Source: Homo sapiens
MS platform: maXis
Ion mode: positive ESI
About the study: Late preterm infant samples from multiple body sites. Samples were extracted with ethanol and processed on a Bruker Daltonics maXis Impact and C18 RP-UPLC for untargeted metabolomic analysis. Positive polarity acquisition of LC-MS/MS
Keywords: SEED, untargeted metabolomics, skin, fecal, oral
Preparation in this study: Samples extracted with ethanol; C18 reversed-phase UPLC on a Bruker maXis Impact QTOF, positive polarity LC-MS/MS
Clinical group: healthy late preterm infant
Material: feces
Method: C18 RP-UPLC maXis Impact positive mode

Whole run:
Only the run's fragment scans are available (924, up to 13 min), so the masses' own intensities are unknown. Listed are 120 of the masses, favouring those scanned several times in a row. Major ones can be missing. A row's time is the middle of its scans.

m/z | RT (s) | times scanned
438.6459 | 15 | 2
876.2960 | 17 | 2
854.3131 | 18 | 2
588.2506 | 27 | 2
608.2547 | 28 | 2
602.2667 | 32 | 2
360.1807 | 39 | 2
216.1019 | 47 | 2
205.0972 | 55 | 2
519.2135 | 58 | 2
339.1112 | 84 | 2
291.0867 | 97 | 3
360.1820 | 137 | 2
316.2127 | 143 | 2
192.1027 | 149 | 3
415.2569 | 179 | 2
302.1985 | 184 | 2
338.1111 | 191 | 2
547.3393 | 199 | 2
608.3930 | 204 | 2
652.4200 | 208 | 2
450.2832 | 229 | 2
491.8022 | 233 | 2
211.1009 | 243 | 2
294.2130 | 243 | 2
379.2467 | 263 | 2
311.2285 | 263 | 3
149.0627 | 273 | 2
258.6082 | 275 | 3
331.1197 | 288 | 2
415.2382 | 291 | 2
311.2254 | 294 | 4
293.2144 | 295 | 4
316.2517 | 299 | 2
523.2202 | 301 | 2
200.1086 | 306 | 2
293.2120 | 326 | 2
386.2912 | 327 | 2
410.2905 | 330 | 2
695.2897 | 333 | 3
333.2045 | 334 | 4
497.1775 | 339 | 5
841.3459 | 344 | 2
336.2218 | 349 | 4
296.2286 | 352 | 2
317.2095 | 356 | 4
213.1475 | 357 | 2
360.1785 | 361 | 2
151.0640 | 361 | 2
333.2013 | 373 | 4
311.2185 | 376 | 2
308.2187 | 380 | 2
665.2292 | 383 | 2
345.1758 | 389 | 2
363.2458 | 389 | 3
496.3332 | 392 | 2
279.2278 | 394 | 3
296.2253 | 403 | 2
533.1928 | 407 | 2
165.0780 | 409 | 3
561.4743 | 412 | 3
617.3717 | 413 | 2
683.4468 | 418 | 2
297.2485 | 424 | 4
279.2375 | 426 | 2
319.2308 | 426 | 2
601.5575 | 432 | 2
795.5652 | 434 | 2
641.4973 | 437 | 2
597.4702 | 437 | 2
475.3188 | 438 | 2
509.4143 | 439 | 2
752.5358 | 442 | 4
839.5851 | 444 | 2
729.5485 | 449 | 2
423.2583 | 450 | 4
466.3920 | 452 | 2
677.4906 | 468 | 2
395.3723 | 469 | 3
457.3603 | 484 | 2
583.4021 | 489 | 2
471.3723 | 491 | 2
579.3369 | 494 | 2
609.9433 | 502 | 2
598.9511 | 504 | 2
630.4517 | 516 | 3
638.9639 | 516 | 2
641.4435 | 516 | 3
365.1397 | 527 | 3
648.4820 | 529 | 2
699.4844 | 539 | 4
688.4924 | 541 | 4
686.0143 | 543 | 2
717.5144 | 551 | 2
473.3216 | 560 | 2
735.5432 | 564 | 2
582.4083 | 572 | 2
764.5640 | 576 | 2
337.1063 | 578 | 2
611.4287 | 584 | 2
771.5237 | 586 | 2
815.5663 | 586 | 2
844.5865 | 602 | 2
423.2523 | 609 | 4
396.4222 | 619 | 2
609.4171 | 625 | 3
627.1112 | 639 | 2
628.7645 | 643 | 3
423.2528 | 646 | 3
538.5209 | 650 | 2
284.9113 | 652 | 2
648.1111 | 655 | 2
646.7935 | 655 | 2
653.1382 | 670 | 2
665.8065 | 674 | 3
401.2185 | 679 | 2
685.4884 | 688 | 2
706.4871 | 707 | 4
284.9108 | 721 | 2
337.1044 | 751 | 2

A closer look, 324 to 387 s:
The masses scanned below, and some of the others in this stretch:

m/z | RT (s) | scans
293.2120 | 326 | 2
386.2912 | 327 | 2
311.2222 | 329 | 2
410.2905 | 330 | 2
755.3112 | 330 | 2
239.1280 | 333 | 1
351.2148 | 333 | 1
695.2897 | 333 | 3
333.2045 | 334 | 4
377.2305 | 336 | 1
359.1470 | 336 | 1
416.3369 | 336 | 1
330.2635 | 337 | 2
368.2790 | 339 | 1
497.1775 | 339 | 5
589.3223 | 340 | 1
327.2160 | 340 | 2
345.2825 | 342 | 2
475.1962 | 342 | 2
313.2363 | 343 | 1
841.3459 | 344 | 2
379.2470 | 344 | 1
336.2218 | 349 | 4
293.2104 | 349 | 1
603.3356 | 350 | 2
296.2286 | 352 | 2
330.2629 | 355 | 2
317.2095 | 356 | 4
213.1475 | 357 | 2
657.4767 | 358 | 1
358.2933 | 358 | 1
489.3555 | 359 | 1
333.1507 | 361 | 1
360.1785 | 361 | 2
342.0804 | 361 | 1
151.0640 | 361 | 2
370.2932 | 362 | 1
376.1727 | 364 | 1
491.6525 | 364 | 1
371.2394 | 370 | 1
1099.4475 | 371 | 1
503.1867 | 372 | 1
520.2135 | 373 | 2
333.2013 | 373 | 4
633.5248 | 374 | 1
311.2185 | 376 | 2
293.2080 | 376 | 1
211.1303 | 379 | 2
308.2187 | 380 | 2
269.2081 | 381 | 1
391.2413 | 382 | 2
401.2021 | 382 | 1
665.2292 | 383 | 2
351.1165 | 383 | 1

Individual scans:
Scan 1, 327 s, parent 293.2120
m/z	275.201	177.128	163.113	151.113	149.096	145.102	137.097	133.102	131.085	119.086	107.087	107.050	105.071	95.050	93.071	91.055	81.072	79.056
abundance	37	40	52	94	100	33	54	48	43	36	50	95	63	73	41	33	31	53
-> Fragment formulas: 151.113 C10H15O+, 149.096 C10H13O+, 137.097 C9H13O+, 107.050 C7H7O+, 105.071 C8H9+, 95.050 C6H7O+. Composition C18H29O3+; not identified further. (p = 1.00)

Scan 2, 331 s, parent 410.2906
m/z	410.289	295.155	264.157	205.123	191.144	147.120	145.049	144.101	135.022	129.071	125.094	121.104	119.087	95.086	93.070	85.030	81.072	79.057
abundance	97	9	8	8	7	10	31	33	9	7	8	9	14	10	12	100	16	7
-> Fragments: 144.101 C7H14NO2+, 85.030 C4H5O2+. acylcarnitine; CAR 16:3;O; C23H39NO5; [M+H]+.

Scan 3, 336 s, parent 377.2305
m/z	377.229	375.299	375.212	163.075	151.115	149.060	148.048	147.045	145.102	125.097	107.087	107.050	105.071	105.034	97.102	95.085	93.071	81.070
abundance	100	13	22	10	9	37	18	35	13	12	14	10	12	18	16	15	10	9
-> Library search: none. No formula scored well. By mass alone: 107.087 C8H11+, 97.102 C7H13+, 93.071 C7H9+.

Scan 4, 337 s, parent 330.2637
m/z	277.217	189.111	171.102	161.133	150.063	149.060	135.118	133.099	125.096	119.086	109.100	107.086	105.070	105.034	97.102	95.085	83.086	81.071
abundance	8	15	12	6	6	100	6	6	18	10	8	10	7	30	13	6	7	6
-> Fragments: 189.111 C9H17O4+, 171.102 C9H15O3+, 149.060 C9H9O2+, 125.096 C8H13O+, 105.034 C7H5O+, 97.102 C7H13+. C18H36NO4+; most likely C18H32O4 as [M+NH4]+. No structure assigned. (p = 0.94)

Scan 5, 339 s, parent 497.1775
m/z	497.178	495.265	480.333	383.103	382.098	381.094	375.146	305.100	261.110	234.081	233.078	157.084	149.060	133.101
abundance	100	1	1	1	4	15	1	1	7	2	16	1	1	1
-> C25H30NaO9+; most likely C25H30O9 as [M+Na]+. No structure assigned. (p = 0.92)

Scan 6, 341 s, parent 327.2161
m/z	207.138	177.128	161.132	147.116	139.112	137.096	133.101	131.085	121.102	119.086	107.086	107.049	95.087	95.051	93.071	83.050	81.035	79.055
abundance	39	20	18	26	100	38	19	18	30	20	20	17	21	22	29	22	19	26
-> Fragment formulas: 207.138 C13H19O2+, 139.112 C9H15O+, 137.096 C9H13O+. Ion formula probably C18H31O5+. (p = 0.53)

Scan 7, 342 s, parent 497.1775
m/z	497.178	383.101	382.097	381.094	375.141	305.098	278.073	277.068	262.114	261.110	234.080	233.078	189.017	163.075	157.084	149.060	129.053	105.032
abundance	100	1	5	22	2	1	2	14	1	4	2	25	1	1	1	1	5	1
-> Assigned ions: 381.094 C19H18NaO7+, 233.078 C11H14NaO4+. C25H30NaO9+; most likely C25H30O9 as [M+Na]+. No structure assigned. (p = 0.90) Class: Benzene and substituted derivatives.

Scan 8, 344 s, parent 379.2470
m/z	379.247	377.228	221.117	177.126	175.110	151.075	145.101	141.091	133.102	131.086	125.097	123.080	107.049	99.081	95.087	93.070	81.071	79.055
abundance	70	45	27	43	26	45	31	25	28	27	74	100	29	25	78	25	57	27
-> Fragments: 125.097 C8H13O+, 123.080 C8H11O+, 95.087 C7H11+. C22H35O5+; most likely C22H34O5 as [M+H]+. No structure assigned. (p = 0.72)

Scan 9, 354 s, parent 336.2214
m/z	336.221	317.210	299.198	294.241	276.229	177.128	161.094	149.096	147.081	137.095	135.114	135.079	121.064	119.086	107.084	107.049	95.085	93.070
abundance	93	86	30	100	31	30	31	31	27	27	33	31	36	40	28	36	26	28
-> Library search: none. No formula scored well.

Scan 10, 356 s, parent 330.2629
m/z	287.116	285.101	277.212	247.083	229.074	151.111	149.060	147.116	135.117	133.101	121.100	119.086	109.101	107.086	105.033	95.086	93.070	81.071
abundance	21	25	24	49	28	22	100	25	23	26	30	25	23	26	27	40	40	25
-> Fragments: 149.060 C9H9O2+, 95.086 C7H11+, 93.070 C7H9+. Composition C18H36NO4+; not identified further. (p = 0.91)

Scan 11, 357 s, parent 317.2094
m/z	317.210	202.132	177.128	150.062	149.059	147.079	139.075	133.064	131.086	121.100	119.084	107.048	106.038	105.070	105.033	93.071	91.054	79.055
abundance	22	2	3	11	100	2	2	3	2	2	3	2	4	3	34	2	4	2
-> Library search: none. Tentative formulas, best first: C18H30NaO3+ 0.21.

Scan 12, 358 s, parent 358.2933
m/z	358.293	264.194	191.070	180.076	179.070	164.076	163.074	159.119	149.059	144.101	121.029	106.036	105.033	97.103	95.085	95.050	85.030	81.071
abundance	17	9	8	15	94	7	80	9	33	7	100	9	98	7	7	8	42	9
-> Composition C20H40NO4+; not identified further. (p = 0.96) Class: Fatty Acyls. This scan alone may not settle the call.

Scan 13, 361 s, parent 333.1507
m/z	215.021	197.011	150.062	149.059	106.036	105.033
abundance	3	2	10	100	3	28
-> Ion formula probably C18H22NO5+. The selected precursor is its M+1 isotope peak. (p = 0.53)

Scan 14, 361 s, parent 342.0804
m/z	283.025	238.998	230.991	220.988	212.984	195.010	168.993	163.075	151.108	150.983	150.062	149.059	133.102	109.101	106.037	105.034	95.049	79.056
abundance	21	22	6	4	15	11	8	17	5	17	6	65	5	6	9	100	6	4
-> Probably not a sample metabolite as such: calcium adduct ion, CaC17H19N2OCl+. (p = 0.55)

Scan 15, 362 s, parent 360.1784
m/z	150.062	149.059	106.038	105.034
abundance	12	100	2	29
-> Composition C20H26NO5+; not identified further. This scan alone may not settle the call. (p = 0.93)

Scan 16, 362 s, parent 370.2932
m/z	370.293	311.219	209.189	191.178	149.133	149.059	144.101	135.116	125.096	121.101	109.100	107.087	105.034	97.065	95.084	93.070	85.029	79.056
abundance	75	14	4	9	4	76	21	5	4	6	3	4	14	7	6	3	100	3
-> A weak lead: CAR 14:1, C21H40NO4, [M]+. This scan alone may not settle the call. (p = 0.54)

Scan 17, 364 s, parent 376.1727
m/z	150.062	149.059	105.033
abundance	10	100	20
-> [M+NH4]+ of C20H22O6, probably Triethylene glycol dibenzoate, O=C(OCCOCCOCCOC(=O)c1ccccc1)c1ccccc1. This scan alone may not settle the call. (p = 0.90).
Structure candidates for C20H22O6 [M+NH4]+, most likely first:
- 0.90 Triethylene glycol dibenzoate, O=C(OCCOCCOCCOC(=O)c1ccccc1)c1ccccc1
- 0.10 not listed

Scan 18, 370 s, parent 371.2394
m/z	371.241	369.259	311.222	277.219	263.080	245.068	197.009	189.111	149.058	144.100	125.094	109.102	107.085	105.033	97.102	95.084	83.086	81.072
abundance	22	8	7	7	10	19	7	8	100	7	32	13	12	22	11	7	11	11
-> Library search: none. No formula scored well. By mass alone: 97.102 C7H13+, 83.086 C6H11+, 81.072 C6H9+.

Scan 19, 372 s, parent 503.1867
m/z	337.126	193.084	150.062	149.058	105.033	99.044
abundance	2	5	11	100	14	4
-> Ion formula probably C26H31O10+. This scan alone may not settle the call. (p = 0.90)

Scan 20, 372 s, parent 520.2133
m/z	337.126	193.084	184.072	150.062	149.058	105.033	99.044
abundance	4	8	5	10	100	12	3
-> C26H34NO10+; most likely C26H30O10 as [M+NH4]+. No structure assigned. This scan alone may not settle the call. (p = 0.85).
Structure candidates for C26H30O10 [M+NH4]+, most likely first:
- 0.19 O=C(CCC(=O)OCCOCCOC(=O)c1ccccc1)OCCOCCOC(=O)c1ccccc1 (in silico)
- 0.81 not listed

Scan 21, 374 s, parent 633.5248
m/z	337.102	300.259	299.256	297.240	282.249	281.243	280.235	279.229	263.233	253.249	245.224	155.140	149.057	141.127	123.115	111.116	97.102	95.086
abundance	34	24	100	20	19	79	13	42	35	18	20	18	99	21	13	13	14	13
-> Ion formula probably C36H73O8+. This scan alone may not settle the call. Some main peaks are unassigned, so the spectrum may be mixed.

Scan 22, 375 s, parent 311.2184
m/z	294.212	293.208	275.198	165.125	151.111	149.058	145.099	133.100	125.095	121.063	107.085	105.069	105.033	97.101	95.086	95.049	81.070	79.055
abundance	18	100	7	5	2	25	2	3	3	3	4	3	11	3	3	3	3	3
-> Composition C18H31O4+; not identified further. This scan alone may not settle the call.

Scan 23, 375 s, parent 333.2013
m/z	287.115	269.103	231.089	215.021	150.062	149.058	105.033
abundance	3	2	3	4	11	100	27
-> Composition C18H30NaO4+; not identified further. Another ion of the same compound would help confirm this. (p = 0.96)

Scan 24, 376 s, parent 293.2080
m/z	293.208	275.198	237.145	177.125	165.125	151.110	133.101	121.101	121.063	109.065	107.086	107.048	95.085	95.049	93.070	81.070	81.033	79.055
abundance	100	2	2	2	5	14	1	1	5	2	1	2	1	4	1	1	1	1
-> Ion formula probably C18H29O3+. This scan alone may not settle the call. (p = 0.89).
Structure candidates for C18H28O3 [M+H]+, most likely first:
- 0.09 FA 18:4+1O, CCC=CCC1C(=O)C=CC1CCCCCCCC(=O)O
- 0.91 not listed

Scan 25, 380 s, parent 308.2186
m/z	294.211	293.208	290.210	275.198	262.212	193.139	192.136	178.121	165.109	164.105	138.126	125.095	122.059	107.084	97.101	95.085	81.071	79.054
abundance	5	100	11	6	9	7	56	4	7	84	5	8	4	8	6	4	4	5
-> Ion formula probably C18H30NO3+. This scan alone may not settle the call. Some main peaks are unassigned, so the spectrum may be mixed.

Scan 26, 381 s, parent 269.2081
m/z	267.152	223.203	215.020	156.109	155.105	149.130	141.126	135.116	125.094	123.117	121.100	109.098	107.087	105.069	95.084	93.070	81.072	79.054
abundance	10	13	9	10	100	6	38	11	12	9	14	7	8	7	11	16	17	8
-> Assigned ions: 141.126 C9H17O+, 81.072 C6H9+. Composition C16H29O3+; not identified further.

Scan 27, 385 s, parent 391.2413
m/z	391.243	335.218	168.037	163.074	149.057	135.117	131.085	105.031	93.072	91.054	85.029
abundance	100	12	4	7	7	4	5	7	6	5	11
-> A weak lead: MG 18:3;O, C21H36O5, [M+Na]+. Another ion of the same compound would help confirm this. (p = 0.59)

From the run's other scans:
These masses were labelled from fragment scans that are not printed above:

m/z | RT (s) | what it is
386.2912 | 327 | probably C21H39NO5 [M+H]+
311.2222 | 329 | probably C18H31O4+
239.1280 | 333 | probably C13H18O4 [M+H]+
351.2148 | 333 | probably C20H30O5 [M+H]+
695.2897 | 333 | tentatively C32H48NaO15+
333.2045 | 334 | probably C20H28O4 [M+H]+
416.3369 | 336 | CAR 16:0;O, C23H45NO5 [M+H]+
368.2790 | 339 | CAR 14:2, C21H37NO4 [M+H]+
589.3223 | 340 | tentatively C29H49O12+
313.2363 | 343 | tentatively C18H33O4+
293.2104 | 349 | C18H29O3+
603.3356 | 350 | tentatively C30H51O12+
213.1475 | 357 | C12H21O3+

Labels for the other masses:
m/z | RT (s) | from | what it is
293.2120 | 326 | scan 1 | C18H29O3+
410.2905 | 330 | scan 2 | CAR 16:3;O, C23H39NO5 [M+H]+
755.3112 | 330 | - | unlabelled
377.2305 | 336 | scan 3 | unlabelled
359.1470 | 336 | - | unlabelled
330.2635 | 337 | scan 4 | probably C18H32O4 [M+NH4]+
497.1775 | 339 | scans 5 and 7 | probably C25H30O9 [M+Na]+
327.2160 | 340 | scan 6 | tentatively C18H31O5+
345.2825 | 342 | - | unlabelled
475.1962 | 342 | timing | probably [M+H]+ of the molecule that gives 497.1775 (C25H30O9)
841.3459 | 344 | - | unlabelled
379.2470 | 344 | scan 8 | probably C22H34O5 [M+H]+
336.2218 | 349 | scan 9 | unlabelled
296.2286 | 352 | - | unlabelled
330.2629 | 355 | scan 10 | C18H36NO4+
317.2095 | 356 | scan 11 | unlabelled
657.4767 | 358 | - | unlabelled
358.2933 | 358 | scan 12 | probably C20H40NO4+
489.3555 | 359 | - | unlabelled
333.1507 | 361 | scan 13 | perhaps an isotope peak of C18H22NO5+
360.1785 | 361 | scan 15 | probably C20H26NO5+
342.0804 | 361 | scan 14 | probably a calcium adduct ion
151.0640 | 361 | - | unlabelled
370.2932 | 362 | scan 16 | tentatively CAR 14:1, C21H40NO4 [M]+
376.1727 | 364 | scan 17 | likely Triethylene glycol dibenzoate, C20H22O6 [M+NH4]+, usually a lab contaminant
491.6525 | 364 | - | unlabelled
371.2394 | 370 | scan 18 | unlabelled
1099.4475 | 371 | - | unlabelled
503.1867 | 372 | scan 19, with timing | probably [M+H]+ of the molecule that gives 520.2135 (C26H30O10)
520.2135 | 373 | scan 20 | probably C26H30O10 [M+NH4]+
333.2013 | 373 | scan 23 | probably C18H30NaO4+
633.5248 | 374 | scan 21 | tentatively C36H73O8+ (the spectrum may be mixed)
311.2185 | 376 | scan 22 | probably C18H31O4+
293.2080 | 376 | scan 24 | tentatively C18H29O3+
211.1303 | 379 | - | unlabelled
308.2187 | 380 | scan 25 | tentatively C18H30NO3+ (the spectrum may be mixed)
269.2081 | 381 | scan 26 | probably C16H29O3+
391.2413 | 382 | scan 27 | tentatively MG 18:3;O, C21H36O5 [M+Na]+
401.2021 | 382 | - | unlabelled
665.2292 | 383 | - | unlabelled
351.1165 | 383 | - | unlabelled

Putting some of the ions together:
- At 339 s, 2 masses probably come from one molecule, C25H30O9: 497.1775 [M+Na]+ and 475.1962 [M+H]+.
- At 373 s, 2 masses probably come from one molecule, C26H30O10: 520.2135 [M+NH4]+ and 503.1867 [M+H]+.